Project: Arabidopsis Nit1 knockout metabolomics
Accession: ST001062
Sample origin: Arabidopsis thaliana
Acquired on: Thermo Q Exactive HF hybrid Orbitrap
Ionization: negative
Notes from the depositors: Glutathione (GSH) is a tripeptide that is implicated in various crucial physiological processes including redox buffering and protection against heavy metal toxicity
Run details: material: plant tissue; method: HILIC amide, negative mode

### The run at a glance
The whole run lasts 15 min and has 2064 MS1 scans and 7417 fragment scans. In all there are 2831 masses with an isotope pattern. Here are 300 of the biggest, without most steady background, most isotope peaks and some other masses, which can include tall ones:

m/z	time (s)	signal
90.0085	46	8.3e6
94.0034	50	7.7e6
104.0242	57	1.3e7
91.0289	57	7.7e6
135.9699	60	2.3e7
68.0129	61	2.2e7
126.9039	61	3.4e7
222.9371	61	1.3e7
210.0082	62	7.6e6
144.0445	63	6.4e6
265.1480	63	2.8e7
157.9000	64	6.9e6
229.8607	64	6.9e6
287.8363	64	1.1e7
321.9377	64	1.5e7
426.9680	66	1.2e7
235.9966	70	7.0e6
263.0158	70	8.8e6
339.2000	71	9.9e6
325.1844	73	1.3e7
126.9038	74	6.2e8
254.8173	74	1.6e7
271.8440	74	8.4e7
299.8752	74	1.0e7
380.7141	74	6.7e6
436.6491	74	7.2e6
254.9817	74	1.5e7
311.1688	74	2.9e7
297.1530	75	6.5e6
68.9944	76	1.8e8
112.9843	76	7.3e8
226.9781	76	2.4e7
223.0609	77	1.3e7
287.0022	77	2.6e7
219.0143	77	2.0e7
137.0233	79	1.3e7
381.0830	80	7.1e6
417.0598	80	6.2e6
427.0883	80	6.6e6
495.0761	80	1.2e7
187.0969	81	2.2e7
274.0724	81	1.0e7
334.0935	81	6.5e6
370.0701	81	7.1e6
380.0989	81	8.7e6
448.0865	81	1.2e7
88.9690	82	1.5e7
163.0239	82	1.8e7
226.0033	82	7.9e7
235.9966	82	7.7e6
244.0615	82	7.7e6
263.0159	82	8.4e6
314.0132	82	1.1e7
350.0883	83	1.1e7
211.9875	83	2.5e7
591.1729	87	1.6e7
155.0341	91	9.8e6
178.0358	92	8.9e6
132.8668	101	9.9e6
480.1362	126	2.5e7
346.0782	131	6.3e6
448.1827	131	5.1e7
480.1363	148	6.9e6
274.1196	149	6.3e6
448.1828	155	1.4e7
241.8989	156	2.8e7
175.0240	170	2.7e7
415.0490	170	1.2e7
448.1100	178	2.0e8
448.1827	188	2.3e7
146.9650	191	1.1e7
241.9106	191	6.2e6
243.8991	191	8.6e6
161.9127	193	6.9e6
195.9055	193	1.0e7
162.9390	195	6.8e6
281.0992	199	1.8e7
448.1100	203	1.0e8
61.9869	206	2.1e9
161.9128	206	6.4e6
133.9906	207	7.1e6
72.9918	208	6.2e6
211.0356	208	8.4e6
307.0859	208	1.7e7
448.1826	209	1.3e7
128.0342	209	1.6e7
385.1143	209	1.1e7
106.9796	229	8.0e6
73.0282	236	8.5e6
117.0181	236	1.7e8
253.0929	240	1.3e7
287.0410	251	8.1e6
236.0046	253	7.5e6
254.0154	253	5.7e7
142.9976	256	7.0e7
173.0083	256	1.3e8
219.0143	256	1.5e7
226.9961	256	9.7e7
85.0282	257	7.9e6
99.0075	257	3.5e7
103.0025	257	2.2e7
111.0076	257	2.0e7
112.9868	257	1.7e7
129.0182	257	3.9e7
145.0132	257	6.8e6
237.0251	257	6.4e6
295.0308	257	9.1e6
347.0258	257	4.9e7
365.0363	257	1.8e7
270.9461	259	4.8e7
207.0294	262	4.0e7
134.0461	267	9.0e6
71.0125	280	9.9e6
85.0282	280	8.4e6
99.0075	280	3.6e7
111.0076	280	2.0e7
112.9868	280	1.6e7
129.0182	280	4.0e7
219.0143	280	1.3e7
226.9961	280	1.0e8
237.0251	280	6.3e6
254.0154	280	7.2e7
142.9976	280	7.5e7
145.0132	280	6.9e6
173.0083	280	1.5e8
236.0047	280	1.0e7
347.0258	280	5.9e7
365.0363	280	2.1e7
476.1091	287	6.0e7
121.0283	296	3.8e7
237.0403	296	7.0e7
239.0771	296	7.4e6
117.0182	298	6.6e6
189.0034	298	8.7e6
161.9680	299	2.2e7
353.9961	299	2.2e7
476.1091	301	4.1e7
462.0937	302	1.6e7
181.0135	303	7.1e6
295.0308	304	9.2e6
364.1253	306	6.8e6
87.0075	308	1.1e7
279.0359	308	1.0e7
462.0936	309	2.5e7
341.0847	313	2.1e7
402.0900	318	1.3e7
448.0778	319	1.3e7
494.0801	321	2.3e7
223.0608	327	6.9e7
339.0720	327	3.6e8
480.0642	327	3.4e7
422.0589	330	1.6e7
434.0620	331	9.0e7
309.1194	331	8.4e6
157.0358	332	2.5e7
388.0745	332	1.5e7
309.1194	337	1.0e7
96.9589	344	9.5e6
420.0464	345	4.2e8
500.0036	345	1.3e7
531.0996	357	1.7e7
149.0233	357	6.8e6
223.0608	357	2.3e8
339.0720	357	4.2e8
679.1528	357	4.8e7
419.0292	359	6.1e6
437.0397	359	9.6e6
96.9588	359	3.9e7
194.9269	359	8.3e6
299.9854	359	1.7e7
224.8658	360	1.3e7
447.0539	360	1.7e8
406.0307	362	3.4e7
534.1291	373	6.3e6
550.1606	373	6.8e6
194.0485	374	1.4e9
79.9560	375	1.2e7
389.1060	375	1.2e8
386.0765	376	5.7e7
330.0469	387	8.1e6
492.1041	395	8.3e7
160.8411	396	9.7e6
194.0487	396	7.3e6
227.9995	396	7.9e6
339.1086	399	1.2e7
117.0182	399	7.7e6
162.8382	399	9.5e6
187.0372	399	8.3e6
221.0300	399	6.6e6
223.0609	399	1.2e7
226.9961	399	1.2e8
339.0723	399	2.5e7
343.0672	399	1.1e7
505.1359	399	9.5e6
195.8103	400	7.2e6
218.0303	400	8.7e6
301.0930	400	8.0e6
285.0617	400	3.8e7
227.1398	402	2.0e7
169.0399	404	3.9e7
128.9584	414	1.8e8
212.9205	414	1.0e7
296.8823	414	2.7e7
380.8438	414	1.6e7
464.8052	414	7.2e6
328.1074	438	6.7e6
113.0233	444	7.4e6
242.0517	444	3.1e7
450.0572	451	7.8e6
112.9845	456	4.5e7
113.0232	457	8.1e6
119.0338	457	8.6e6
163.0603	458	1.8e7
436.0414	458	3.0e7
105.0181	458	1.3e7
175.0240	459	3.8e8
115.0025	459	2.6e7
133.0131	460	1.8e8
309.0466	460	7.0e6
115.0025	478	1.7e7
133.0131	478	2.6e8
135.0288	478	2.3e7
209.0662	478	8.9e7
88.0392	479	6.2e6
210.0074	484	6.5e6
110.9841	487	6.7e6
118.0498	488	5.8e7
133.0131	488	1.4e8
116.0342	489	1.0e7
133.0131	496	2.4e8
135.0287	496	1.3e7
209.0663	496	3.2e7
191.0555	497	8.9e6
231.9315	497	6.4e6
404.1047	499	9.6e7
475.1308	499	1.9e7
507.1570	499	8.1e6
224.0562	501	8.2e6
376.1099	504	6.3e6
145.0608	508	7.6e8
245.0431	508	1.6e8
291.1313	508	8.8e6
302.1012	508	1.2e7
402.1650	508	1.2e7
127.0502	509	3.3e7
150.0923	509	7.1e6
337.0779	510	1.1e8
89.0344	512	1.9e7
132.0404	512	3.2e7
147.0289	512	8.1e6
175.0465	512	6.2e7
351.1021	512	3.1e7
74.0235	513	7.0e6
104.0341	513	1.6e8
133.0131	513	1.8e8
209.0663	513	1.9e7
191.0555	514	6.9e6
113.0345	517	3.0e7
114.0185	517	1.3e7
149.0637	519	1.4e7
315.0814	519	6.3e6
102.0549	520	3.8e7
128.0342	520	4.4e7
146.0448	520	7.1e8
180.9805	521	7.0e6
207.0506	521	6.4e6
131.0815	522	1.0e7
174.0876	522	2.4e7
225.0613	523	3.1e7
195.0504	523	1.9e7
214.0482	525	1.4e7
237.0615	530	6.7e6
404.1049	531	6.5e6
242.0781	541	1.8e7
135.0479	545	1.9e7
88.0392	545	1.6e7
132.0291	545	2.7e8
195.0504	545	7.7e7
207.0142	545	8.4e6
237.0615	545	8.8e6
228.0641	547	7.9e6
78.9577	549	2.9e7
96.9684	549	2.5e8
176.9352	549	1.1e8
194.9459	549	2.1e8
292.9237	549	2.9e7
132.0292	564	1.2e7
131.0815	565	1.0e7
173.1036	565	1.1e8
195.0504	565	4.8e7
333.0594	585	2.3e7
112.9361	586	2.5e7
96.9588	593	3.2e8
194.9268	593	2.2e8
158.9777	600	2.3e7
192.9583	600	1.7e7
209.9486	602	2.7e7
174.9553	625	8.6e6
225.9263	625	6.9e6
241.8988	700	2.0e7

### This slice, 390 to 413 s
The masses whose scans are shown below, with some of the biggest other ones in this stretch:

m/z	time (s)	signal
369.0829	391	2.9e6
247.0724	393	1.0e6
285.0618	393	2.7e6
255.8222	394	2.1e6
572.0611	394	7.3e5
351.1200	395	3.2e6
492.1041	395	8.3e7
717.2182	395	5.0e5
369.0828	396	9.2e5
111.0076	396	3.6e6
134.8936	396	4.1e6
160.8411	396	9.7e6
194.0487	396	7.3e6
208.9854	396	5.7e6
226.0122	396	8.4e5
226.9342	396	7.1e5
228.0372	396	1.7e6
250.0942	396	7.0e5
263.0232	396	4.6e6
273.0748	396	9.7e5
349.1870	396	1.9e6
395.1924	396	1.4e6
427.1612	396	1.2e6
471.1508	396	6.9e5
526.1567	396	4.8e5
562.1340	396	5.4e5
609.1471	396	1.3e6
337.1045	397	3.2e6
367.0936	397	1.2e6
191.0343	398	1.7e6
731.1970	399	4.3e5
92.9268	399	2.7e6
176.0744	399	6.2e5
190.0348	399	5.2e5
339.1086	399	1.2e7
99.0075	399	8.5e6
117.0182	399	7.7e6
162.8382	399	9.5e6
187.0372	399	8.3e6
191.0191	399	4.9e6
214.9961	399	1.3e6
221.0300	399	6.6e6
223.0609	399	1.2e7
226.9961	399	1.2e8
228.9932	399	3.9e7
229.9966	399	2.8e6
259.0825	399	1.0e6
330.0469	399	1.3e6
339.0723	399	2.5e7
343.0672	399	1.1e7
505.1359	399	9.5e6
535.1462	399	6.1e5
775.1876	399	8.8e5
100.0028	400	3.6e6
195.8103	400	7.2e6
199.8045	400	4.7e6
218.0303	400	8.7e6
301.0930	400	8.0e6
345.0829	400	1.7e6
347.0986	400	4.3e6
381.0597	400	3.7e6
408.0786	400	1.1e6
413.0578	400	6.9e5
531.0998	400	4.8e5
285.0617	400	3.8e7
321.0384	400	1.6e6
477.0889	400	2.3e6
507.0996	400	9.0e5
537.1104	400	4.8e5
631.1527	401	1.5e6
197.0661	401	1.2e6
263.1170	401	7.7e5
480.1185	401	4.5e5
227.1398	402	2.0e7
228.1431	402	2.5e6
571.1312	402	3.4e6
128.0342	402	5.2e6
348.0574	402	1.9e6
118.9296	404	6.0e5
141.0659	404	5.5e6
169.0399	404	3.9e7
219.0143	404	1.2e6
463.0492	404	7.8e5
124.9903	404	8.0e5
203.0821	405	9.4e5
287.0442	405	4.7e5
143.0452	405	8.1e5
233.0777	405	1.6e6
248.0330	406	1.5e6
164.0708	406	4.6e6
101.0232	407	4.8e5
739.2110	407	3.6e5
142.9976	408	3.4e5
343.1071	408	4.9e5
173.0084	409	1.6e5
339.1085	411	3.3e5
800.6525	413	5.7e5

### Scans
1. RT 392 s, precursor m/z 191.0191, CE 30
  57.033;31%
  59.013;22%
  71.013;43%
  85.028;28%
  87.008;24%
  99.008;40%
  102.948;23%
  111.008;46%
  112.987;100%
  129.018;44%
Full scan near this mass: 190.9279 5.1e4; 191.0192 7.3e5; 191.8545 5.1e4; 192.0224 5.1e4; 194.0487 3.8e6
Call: The ion is C6H7O7-.
Fragment ions:
- 57.033 C3H5O- (C3H2O6 lost)
- 59.013 C2H3O2- (C4H4O5 lost)
- 71.013 C3H3O2- (C3H4O5 lost)
- 85.028 C4H5O2- (C2H2O5 lost)
- 87.008 C3H3O3- (C3H4O4 lost)
- 99.008 C4H3O3- (C2H4O4 lost)
- 111.008 C5H3O3- (CH4O4 lost)
- 112.987 C4HO4- (C2H6O3 lost)
- 129.018 C5H5O4- (CH2O3 lost)

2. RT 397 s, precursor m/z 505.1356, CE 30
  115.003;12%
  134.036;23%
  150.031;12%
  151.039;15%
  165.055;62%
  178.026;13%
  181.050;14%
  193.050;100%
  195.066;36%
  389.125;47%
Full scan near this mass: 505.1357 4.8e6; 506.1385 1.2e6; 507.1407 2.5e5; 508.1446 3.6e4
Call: Tentatively Feruloylmalate(4-O-8)Coniferyl alcohol-2, COc1cc(C(O)C(CO)Oc2ccc(C=CC(=O)OC(CC(=O)O)C(=O)O)cc2OC)ccc1O (C24H26O12, [M-H]-).
Fragment ions:
- 115.003 C4H3O4-
- 151.039 C8H7O3-
- 165.055 C9H9O3-
- 181.050 C9H9O4-
- 193.050 C10H9O4-
- 195.066 C10H11O4-
Structure candidates for C24H26O12 [M-H]-, most likely first:
- 0.65 Feruloylmalate(4-O-8)Coniferyl alcohol-2, COc1cc(C(O)C(CO)Oc2ccc(C=CC(=O)OC(CC(=O)O)C(=O)O)cc2OC)ccc1O
- 0.35 none of these

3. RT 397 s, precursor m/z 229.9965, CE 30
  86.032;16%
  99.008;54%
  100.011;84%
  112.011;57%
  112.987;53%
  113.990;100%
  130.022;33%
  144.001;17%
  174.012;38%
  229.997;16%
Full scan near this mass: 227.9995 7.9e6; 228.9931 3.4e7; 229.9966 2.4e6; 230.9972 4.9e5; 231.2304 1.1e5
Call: By mass alone: 99.008 C4H3O3-. Formula: undetermined. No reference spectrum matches.

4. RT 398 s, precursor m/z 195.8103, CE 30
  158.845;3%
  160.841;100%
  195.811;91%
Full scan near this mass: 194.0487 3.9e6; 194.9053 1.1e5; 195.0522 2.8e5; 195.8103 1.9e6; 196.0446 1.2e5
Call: Reads as inorganic or metal-containing ion. This scan alone may not settle the call.

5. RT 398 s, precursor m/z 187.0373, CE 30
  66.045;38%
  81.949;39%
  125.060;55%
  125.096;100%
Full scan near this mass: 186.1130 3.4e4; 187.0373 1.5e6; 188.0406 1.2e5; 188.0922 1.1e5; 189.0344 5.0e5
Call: Reads as inorganic or metal-containing ion. This scan alone may not settle the call.

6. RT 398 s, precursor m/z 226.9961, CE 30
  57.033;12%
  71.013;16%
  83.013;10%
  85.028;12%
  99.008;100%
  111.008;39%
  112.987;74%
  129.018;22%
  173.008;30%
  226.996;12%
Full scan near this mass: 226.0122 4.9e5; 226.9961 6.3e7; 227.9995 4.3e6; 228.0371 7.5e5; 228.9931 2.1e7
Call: Ion C6H8ClO7-, likely [M-H]- of C6H9ClO7; structure open.
Fragment ions:
- 57.033 C3H5O- (C3H3ClO6 lost)
- 71.013 C3H3O2- (C3H5ClO5 lost)
- 83.013 C4H3O2- (C2H5ClO5 lost)
- 85.028 C4H5O2- (C2H3ClO5 lost)
- 99.008 C4H3O3- (C2H5ClO4 lost)
- 111.008 C5H3O3-
- 112.987 C4HO4-
- 129.018 C5H5O4- (CH3ClO3 lost)
- 173.008 C6H5O6-
- 226.996 precursor
Structure candidates, most likely first:
- 0.08 O=C1OC(C(O)CO)C2(O)OC12O as [M+Cl]-
- 0.07 5-[(1S)-1,2-dihydroxyethyl]-4-hydroperoxyoxolane-2,3-dione, O=C1OC(C(O)CO)C(OO)C1=O as [M+Cl]-
- 0.06 5-[(1S)-1,2-dihydroxyethyl]-3,3-dihydroxyoxolane-2,4-dione, O=C1OC(C(O)CO)C(=O)C1(O)O as [M+Cl]-
- 0.04 O=C(O)C(O)C(O)C(Cl)C(O)C(=O)O as [M-H]- (in silico)
- 0.75 none of these

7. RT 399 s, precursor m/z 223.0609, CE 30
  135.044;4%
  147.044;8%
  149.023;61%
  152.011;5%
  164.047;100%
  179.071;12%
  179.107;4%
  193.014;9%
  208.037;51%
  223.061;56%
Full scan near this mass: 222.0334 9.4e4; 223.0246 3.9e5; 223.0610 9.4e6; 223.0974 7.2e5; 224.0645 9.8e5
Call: Level 2: Sinapic acid | C11H12O5 | [M-H]- | c1(O)c(OC)cc(C=CC(=O)O)cc1OC. Class: Phenylpropanoids and polyketides / Cinnamic acids and derivatives.
Fragment ions:
- 135.044 C8H7O2- (C3H4O3 lost)
- 149.023 C8H5O3- (C3H6O2 lost)
- 179.071 C10H11O3- (CO2 lost)
- 193.014 C9H5O5- (C2H6 lost)
- 223.061 precursor

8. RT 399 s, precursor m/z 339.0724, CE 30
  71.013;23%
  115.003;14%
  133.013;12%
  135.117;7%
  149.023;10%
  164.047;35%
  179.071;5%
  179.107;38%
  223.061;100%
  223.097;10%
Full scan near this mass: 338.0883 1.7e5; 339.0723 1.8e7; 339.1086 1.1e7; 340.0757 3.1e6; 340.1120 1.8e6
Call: C15H16O9, [M-H]-: Sinapoyl malate or an isomer (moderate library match). COc1cc(C=CC(=O)OC(CC(=O)O)C(=O)O)cc(OC)c1O. Belongs to Phenylpropanoids and polyketides / Cinnamic acids and derivatives.
Fragment ions:
- 71.013 C3H3O2-
- 115.003 C4H3O4-
- 133.013 C4H5O5-
- 149.023 C8H5O3- (C7H10O6 lost)
- 179.071 C10H11O3- (C5H4O6 lost)
- 223.061 C11H11O5- (C4H4O4 lost)

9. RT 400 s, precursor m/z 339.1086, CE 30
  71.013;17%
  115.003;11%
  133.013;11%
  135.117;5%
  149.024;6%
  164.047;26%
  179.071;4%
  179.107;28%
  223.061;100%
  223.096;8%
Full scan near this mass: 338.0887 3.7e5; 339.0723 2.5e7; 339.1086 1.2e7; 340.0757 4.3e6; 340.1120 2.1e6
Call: Ion C16H19O8-, likely [M-H]- of C16H20O8; structure open. The spectrum may be mixed.
Fragment ions:
- 71.013 C3H3O2-
- 115.003 C4H3O4-
- 133.013 C4H5O5-
- 135.117 C10H15-
- 149.024 C8H5O3- (C8H14O5 lost)
- 179.071 C10H11O3- (C6H8O5 lost)
- 179.107 C11H15O2- (C5H4O6 lost)
- 223.061 C11H11O5- (C5H8O3 lost)
- 223.096 C12H15O4- (C4H4O4 lost)

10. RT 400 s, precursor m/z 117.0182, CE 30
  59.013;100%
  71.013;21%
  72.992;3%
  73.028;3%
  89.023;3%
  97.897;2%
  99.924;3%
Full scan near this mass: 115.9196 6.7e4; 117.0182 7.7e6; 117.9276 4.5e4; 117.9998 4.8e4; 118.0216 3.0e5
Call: The ion is C4H5O4-.
Fragment ions:
- 59.013 C2H3O2- (C2H2O2 lost)
- 71.013 C3H3O2- (CH2O2 lost)

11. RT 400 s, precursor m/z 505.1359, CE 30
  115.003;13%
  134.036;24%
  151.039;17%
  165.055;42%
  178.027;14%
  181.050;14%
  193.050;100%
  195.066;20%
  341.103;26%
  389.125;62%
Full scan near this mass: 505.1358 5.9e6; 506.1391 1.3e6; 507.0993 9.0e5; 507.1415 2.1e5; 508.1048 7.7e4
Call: Tentatively Feruloylmalate(4-O-8)Coniferyl alcohol-2, COc1cc(C(O)C(CO)Oc2ccc(C=CC(=O)OC(CC(=O)O)C(=O)O)cc2OC)ccc1O (C24H26O12, [M-H]-).
Fragment ions:
- 115.003 C4H3O4-
- 151.039 C8H7O3-
- 165.055 C9H9O3-
- 181.050 C9H9O4-
- 193.050 C10H9O4-
- 195.066 C10H11O4-
Structure candidates for C24H26O12 [M-H]-, most likely first:
- 0.65 Feruloylmalate(4-O-8)Coniferyl alcohol-2, COc1cc(C(O)C(CO)Oc2ccc(C=CC(=O)OC(CC(=O)O)C(=O)O)cc2OC)ccc1O
- 0.35 none of these

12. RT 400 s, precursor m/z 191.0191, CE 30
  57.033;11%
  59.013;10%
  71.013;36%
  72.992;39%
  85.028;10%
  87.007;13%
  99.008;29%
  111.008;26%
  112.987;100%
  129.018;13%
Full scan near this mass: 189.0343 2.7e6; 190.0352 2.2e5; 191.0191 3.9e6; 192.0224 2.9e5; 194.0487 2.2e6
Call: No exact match. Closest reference: Dehydroascorbic acid, O=C1OC(C(O)CO)C(=O)C1=O ([M-H]- 173.0092), shifted by +18.0106 (+H2O). Ion formula C6H7O7-. Treat the relationship as a lead only.
Fragment ions:
- 57.033 C3H5O- (C3H2O6 lost)
- 59.013 C2H3O2- (C4H4O5 lost)
- 71.013 C3H3O2- (C3H4O5 lost)
- 72.992 C2HO3- (C4H6O4 lost)
- 85.028 C4H5O2- (C2H2O5 lost)
- 87.007 C3H3O3- (C3H4O4 lost)
- 99.008 C4H3O3- (C2H4O4 lost)
- 111.008 C5H3O3- (CH4O4 lost)
- 112.987 C4HO4- (C2H6O3 lost)
- 129.018 C5H5O4- (CH2O3 lost)

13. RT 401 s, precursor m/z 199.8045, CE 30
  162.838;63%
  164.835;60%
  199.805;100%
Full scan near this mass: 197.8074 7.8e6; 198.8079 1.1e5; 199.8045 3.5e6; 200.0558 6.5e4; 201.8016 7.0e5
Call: Reads as inorganic or metal-containing ion. This scan alone may not settle the call.

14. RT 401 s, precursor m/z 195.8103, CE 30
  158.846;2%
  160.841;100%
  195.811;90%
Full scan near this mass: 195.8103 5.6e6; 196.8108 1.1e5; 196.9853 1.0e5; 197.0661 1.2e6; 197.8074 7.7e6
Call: Reads as inorganic or metal-containing ion.

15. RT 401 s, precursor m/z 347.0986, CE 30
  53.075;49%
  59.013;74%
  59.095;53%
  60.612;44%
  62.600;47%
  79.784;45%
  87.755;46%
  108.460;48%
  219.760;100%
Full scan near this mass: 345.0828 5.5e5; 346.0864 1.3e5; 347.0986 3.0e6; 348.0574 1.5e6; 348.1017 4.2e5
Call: Best ion formula, uncertain: C14H19O10-. Some main peaks are unassigned, so the spectrum may be mixed.

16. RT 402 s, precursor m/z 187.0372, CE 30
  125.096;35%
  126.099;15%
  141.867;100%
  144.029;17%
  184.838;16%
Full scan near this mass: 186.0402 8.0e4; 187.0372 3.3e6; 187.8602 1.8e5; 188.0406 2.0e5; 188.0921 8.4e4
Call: Reads as inorganic or metal-containing ion. This scan alone may not settle the call.

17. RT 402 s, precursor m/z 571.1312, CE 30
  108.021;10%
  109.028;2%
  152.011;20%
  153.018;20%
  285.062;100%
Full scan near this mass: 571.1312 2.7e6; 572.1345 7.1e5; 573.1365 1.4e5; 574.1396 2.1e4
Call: The ion is C24H27O16-.

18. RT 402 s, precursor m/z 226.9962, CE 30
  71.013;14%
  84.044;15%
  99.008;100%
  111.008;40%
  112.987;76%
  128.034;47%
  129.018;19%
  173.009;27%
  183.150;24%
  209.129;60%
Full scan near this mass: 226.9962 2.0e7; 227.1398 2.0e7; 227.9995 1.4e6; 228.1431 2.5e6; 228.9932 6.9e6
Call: Best ion formula, uncertain: C6H8ClO7-. The spectrum may be mixed.
Fragment ions:
- 71.013 C3H3O2- (C3H5ClO5 lost)
- 99.008 C4H3O3- (C2H5ClO4 lost)
- 111.008 C5H3O3-
- 112.987 C4HO4-
- 129.018 C5H5O4- (CH3ClO3 lost)
- 173.009 C6H5O6-
Structure candidates for C6H8O7 [M+Cl]-, most likely first:
- 0.05 O=C1OC(C(O)CO)C(O)(O)C1=O (in silico)
- 0.05 O=C1OC(C(O)CO)C2(O)OC12O
- 0.03 5-[(1S)-1,2-dihydroxyethyl]-3,3-dihydroxyoxolane-2,4-dione, O=C1OC(C(O)CO)C(=O)C1(O)O
- 0.03 O=C1OC(C(O)CO)C(O)=C1OO
- 0.03 5-[(1S)-1,2-dihydroxyethyl]-3,4,5-trihydroxyfuran-2-one, O=C1OC(O)(C(O)CO)C(O)=C1O
- 0.81 none of these

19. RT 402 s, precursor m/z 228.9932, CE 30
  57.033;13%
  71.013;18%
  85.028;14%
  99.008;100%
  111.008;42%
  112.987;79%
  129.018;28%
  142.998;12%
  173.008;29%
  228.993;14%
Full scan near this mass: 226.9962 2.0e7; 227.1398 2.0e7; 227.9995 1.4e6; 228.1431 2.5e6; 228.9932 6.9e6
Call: Ion C6H8ClO7-, likely [M-H]- of C6H9ClO7; structure open. What was isolated is the M+2 isotope of that ion.

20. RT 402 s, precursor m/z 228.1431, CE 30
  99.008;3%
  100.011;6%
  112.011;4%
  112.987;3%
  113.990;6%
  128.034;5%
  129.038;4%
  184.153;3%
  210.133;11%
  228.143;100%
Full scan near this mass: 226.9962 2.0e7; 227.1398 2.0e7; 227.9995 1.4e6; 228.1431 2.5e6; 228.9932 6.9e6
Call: The ion is C11H19N2O3-. What was isolated is the M+1 isotope of that ion.

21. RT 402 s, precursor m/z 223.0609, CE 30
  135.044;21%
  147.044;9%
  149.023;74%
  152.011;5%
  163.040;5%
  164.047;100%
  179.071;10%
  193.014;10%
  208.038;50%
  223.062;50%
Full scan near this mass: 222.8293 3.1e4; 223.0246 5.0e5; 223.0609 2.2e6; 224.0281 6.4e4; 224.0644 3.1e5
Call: [M-H]-, C11H12O5, COc1cc(C=CC(=O)O)cc(OC)c1O, Sinapic acid [level 2]. Belongs to Cinnamic acids and derivatives.
Fragment ions:
- 135.044 C8H7O2- (C3H4O3 lost)
- 149.023 C8H5O3- (C3H6O2 lost)
- 163.040 C9H7O3- coumarate
- 179.071 C10H11O3- (CO2 lost)
- 193.014 C9H5O5- (C2H6 lost)
- 223.062 precursor

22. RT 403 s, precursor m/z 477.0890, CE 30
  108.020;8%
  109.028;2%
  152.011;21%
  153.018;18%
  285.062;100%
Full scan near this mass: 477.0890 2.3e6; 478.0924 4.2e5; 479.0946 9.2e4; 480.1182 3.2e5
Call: Ranked ion formulas (unconfirmed): C19H25O10S2- 0.09. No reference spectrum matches.

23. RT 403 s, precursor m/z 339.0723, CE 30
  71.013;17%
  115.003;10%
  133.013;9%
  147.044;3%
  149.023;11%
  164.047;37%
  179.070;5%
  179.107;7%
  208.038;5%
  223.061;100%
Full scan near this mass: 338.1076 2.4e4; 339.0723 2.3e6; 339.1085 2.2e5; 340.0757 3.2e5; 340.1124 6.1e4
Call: C15H16O9, seen as [M-H]-. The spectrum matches Sinapoyl malate, COc1cc(C=CC(=O)OC(CC(=O)O)C(=O)O)cc(OC)c1O (MSI level 2). Isomers are not excluded.
Fragment ions:
- 71.013 C3H3O2-
- 115.003 C4H3O4-
- 133.013 C4H5O5-
- 147.044 C9H7O2- (C6H8O7 lost)
- 149.023 C8H5O3- (C7H10O6 lost)
- 179.070 C10H11O3- (C5H4O6 lost)
- 223.061 C11H11O5- (C4H4O4 lost)

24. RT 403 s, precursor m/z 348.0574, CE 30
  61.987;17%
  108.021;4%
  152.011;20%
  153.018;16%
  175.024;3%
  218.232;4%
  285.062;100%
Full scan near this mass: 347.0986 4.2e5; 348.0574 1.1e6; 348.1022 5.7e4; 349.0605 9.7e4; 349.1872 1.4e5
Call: Formula: undetermined. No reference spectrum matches.

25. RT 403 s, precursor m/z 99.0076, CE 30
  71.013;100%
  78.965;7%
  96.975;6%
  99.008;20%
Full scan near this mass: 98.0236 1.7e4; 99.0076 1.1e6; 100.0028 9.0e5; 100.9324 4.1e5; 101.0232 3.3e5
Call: The ion is C4H3O3-.
Fragment ions:
- 71.013 C3H3O2- (CO lost)
- 99.008 precursor

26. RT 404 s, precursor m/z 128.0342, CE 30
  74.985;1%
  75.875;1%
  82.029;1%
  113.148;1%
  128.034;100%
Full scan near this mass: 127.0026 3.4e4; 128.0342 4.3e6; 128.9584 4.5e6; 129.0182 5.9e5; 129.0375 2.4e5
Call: Best ion formula, uncertain: C5H6NO3-. This scan alone may not settle the call.

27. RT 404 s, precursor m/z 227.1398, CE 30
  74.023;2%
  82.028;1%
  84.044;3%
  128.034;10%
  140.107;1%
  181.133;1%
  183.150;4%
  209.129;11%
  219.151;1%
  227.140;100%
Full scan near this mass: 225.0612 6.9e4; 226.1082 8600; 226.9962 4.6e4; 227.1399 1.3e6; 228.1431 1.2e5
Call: The ion is C11H19N2O3-. Class: Carboxylic acids and derivatives.
Fragment ions:
- 74.023 C2H4NO2- (C9H15NO lost)
- 82.028 C4H4NO- (C7H15NO2 lost)
- 84.044 C4H6NO- (C7H13NO2 lost)
- 128.034 C5H6NO3- (C6H13N lost)
- 140.107 C8H14NO- (C3H5NO2 lost)
- 181.133 C10H17N2O- (CH2O2 lost)
- 183.150 C10H19N2O- (CO2 lost)
- 209.129 C11H17N2O2- (H2O lost)
- 227.140 precursor

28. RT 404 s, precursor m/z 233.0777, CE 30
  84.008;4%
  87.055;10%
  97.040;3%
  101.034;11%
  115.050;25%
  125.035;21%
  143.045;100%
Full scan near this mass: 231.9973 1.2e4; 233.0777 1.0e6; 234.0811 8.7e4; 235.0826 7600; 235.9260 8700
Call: Tentatively O=CNCC(=O)NC1OC(CO)C(O)C1O (C8H14N2O6, [M-H]-).
Fragment ions:
- 87.055 C3H7N2O- (C5H6O5 lost)
- 101.034 C3H5N2O2- (C5H8O4 lost)
- 115.050 C4H7N2O2- (C4H6O4 lost)
- 125.035 C5H5N2O2- (C3H8O4 lost)
- 143.045 C5H7N2O3- (C3H6O3 lost)
Structure candidates for C8H14N2O6 [M-H]-, most likely first:
- 0.54 O=CNCC(=O)NC1OC(CO)C(O)C1O
- 0.03 NC(=O)CN(C=O)C1OC(CO)C(O)C1O
- 0.03 O=CNCC(=O)NC1OCC(O)C(O)C1O (in silico)
- 0.40 none of these

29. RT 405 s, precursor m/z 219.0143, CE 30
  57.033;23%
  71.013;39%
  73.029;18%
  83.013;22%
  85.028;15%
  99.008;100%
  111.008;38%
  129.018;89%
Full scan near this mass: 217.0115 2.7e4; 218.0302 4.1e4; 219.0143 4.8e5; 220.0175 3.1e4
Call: The ion is C7H7O8-.
Fragment ions:
- 57.033 C3H5O- (C4H2O7 lost)
- 71.013 C3H3O2- (C4H4O6 lost)
- 73.029 C3H5O2- (C4H2O6 lost)
- 83.013 C4H3O2- (C3H4O6 lost)
- 85.028 C4H5O2- (C3H2O6 lost)
- 99.008 C4H3O3- (C3H4O5 lost)
- 111.008 C5H3O3- (C2H4O5 lost)
- 129.018 C5H5O4- (C2H2O4 lost)

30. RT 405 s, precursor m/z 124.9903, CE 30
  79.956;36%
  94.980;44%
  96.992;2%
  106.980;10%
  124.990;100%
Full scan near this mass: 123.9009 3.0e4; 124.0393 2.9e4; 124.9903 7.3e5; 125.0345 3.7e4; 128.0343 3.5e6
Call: Reads as inorganic or metal-containing ion.

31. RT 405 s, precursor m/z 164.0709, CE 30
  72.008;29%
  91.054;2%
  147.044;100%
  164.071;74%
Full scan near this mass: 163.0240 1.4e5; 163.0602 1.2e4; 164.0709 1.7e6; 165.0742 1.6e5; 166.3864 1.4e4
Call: The ion is C9H10NO2-. Class: Carboxylic acids and derivatives.
Fragment ions:
- 72.008 C2H2NO2- (C7H8 lost)
- 147.044 C9H7O2- (NH3 lost)
- 164.071 precursor

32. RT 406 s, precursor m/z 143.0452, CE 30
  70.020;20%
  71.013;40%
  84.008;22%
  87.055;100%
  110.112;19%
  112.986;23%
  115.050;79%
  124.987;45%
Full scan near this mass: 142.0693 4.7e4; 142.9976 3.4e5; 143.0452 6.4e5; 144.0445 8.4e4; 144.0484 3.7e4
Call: Appears at about the same time as scan 28, whose fragments include this mass, so it may be a piece broken off in the ion source. From this scan alone: Neutral losses: CO to 115.050. By mass alone: 87.055 C3H7N2O-, 84.008 C3H2NO2-, 71.013 C3H3O2-. Formula: undetermined. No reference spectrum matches.

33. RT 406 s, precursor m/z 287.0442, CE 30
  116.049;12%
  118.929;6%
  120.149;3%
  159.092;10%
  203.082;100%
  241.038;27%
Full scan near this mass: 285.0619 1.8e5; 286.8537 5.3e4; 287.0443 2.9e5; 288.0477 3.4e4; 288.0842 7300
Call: Neutral losses: CH2O2 to 241.038. By mass alone: 116.049 C8H6N-. Ranked ion formulas (unconfirmed): C11H12ClN2O5- 0.23. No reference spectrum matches.

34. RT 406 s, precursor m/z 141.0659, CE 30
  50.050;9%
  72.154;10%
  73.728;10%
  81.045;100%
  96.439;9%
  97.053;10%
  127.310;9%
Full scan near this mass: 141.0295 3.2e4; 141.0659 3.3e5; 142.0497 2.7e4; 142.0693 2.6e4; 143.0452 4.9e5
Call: Best ion formula, uncertain: C6H9N2O2-.
Fragment ions:
- 81.045 C4H5N2- (C2H4O2 lost)

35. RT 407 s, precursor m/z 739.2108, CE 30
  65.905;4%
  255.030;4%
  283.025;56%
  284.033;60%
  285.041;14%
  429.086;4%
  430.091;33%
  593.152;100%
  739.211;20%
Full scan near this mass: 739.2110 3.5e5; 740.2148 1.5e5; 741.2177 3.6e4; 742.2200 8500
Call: The ion is C33H39O19-.

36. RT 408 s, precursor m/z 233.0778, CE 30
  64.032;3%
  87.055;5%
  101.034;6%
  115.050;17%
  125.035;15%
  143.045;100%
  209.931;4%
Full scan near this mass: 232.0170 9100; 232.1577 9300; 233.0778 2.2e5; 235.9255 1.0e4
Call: Tentatively O=CNCC(=O)NC1OC(CO)C(O)C1O (C8H14N2O6, [M-H]-). Class: Carboxylic acids and derivatives.
Fragment ions:
- 87.055 C3H7N2O- (C5H6O5 lost)
- 101.034 C3H5N2O2- (C5H8O4 lost)
- 115.050 C4H7N2O2- (C4H6O4 lost)
- 125.035 C5H5N2O2- (C3H8O4 lost)
- 143.045 C5H7N2O3- (C3H6O3 lost)
Structure candidates for C8H14N2O6 [M-H]-, most likely first:
- 0.54 O=CNCC(=O)NC1OC(CO)C(O)C1O
- 0.03 NC(=O)CN(C=O)C1OC(CO)C(O)C1O
- 0.03 O=CNCC(=O)NC1OCC(O)C(O)C1O (in silico)
- 0.40 none of these

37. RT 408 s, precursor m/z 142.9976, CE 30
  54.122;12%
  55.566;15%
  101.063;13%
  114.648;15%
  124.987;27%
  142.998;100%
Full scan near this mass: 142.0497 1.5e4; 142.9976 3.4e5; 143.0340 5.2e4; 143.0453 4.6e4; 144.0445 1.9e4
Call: Best ion formula, uncertain: C5H3O5-. This scan alone may not settle the call.

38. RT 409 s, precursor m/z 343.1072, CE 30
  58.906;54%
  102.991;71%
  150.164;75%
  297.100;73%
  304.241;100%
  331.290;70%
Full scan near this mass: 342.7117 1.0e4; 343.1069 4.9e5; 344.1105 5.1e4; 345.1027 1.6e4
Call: Best ion formula, uncertain: C12H23O9S-. This scan alone may not settle the call. Some main peaks are unassigned, so the spectrum may be mixed.

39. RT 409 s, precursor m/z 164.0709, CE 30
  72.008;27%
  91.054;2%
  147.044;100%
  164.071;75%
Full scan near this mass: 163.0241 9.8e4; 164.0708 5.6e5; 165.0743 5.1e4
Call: [M-H]- of C9H11NO2: Phenylalanine, NC(Cc1ccccc1)C(=O)O. Class: Carboxylic acids and derivatives.
Fragment ions:
- 72.008 C2H2NO2- (C7H8 lost)
- 147.044 C9H7O2- (NH3 lost)
- 164.071 precursor
Structure candidates for C9H11NO2 [M-H]-, most likely first:
- 0.97 Phenylalanine, NC(Cc1ccccc1)C(=O)O
- 0.03 none of these

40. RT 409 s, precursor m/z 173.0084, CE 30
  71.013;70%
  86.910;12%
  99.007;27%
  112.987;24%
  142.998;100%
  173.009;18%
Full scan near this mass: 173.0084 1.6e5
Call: The ion is C6H5O6-.
Fragment ions:
- 71.013 C3H3O2- (C3H2O4 lost)
- 99.007 C4H3O3- (C2H2O3 lost)
- 112.987 C4HO4- (C2H4O2 lost)
- 142.998 C5H3O5- (CH2O lost)
- 173.009 precursor

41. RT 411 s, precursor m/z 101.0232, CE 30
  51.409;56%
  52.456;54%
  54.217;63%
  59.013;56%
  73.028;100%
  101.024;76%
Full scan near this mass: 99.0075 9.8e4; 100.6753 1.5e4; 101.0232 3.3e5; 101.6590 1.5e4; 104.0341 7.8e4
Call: The ion is C4H5O3-.

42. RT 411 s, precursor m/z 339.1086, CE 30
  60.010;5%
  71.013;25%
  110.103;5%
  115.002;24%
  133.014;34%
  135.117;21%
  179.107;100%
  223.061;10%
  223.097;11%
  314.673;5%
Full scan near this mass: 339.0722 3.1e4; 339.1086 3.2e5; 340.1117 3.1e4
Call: Ion C16H19O8-, likely [M-H]- of C16H20O8; structure open.
Fragment ions:
- 71.013 C3H3O2-
- 115.002 C4H3O4-
- 133.014 C4H5O5-
- 135.117 C10H15-
- 179.107 C11H15O2- (C5H4O6 lost)
- 223.097 C12H15O4- (C4H4O4 lost)

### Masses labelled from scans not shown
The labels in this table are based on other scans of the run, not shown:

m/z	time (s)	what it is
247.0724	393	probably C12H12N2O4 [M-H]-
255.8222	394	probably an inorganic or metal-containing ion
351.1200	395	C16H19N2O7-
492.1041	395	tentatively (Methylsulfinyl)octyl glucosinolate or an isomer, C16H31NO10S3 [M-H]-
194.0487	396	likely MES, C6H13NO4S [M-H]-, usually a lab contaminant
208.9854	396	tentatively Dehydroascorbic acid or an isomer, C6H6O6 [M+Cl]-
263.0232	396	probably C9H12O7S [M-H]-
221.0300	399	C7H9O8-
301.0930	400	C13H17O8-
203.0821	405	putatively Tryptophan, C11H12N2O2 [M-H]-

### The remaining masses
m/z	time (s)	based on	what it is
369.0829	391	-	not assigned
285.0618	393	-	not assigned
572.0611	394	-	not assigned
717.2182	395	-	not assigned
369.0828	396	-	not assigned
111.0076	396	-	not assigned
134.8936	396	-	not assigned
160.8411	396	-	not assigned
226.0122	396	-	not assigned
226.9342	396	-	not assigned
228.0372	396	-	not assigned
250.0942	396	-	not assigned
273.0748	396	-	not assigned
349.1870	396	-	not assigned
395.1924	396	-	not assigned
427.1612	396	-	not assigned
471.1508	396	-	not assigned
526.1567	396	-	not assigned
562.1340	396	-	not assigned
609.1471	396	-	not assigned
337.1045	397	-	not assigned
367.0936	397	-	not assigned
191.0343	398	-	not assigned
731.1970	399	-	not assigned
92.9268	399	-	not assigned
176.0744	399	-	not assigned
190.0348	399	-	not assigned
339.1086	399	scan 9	probably C16H20O8 [M-H]- (the spectrum may be mixed)
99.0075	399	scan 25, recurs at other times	C4H3O3- (perhaps background, or a peak's tail)
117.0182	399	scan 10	C4H5O4-
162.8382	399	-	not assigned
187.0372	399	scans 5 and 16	probably an inorganic or metal-containing ion
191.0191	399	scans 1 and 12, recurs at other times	C6H7O7- (perhaps background, or a peak's tail)
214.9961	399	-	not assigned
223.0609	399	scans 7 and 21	putatively Sinapic acid, C11H12O5 [M-H]-
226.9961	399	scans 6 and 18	probably C6H9ClO7 [M-H]-
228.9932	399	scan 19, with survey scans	probably an isotope peak of 226.9961
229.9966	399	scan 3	not assigned
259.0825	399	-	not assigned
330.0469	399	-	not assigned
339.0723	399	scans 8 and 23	putatively Sinapoyl malate, C15H16O9 [M-H]-
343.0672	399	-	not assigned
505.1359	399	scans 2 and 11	tentatively Feruloylmalate(4-O-8)Coniferyl alcohol-2, C24H26O12 [M-H]-
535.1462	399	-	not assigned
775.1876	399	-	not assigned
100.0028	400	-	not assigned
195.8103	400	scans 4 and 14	probably an inorganic or metal-containing ion
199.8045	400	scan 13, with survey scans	probably an isotope peak of 197.8074
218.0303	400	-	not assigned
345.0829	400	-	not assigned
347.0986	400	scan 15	tentatively C14H19O10- (the spectrum may be mixed)
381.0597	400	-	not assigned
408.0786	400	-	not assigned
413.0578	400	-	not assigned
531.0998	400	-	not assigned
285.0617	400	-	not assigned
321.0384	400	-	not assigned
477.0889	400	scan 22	not assigned
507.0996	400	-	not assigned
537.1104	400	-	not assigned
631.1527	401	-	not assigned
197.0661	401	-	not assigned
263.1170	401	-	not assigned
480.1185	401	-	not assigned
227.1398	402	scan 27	C11H19N2O3-
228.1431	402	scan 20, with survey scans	probably an isotope peak of 227.1398
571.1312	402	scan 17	probably C24H27O16-
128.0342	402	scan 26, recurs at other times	tentatively C5H6NO3- (perhaps background, or a peak's tail)
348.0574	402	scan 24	not assigned
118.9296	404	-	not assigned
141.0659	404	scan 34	tentatively C6H9N2O2-
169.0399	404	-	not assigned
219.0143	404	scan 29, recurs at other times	C7H7O8- (perhaps background, or a peak's tail)
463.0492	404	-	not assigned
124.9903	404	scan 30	probably an inorganic or metal-containing ion
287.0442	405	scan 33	not assigned
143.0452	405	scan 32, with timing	probably an in-source fragment of the molecule that gives 233.0777 (tentatively O=CNCC(=O)NC1OC(CO)C(O)C1O)
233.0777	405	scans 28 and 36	tentatively O=CNCC(=O)NC1OC(CO)C(O)C1O, C8H14N2O6 [M-H]-
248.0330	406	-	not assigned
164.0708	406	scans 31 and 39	Phenylalanine, C9H11NO2 [M-H]-
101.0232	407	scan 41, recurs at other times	probably C4H5O3- (perhaps background, or a peak's tail)
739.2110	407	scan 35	probably C33H39O19-
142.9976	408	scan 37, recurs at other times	tentatively C5H3O5- (perhaps background, or a peak's tail)
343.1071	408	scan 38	tentatively C12H23O9S- (the spectrum may be mixed)
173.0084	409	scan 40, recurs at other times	C6H5O6- (perhaps background, or a peak's tail)
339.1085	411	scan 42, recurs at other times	probably C16H20O8 [M-H]- (perhaps background, or a peak's tail)
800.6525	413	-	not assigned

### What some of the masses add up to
- At 405 s, 2 masses probably come from one molecule, tentatively O=CNCC(=O)NC1OC(CO)C(O)C1O (C8H14N2O6): 233.0777 [M-H]- and 143.0452 fragment.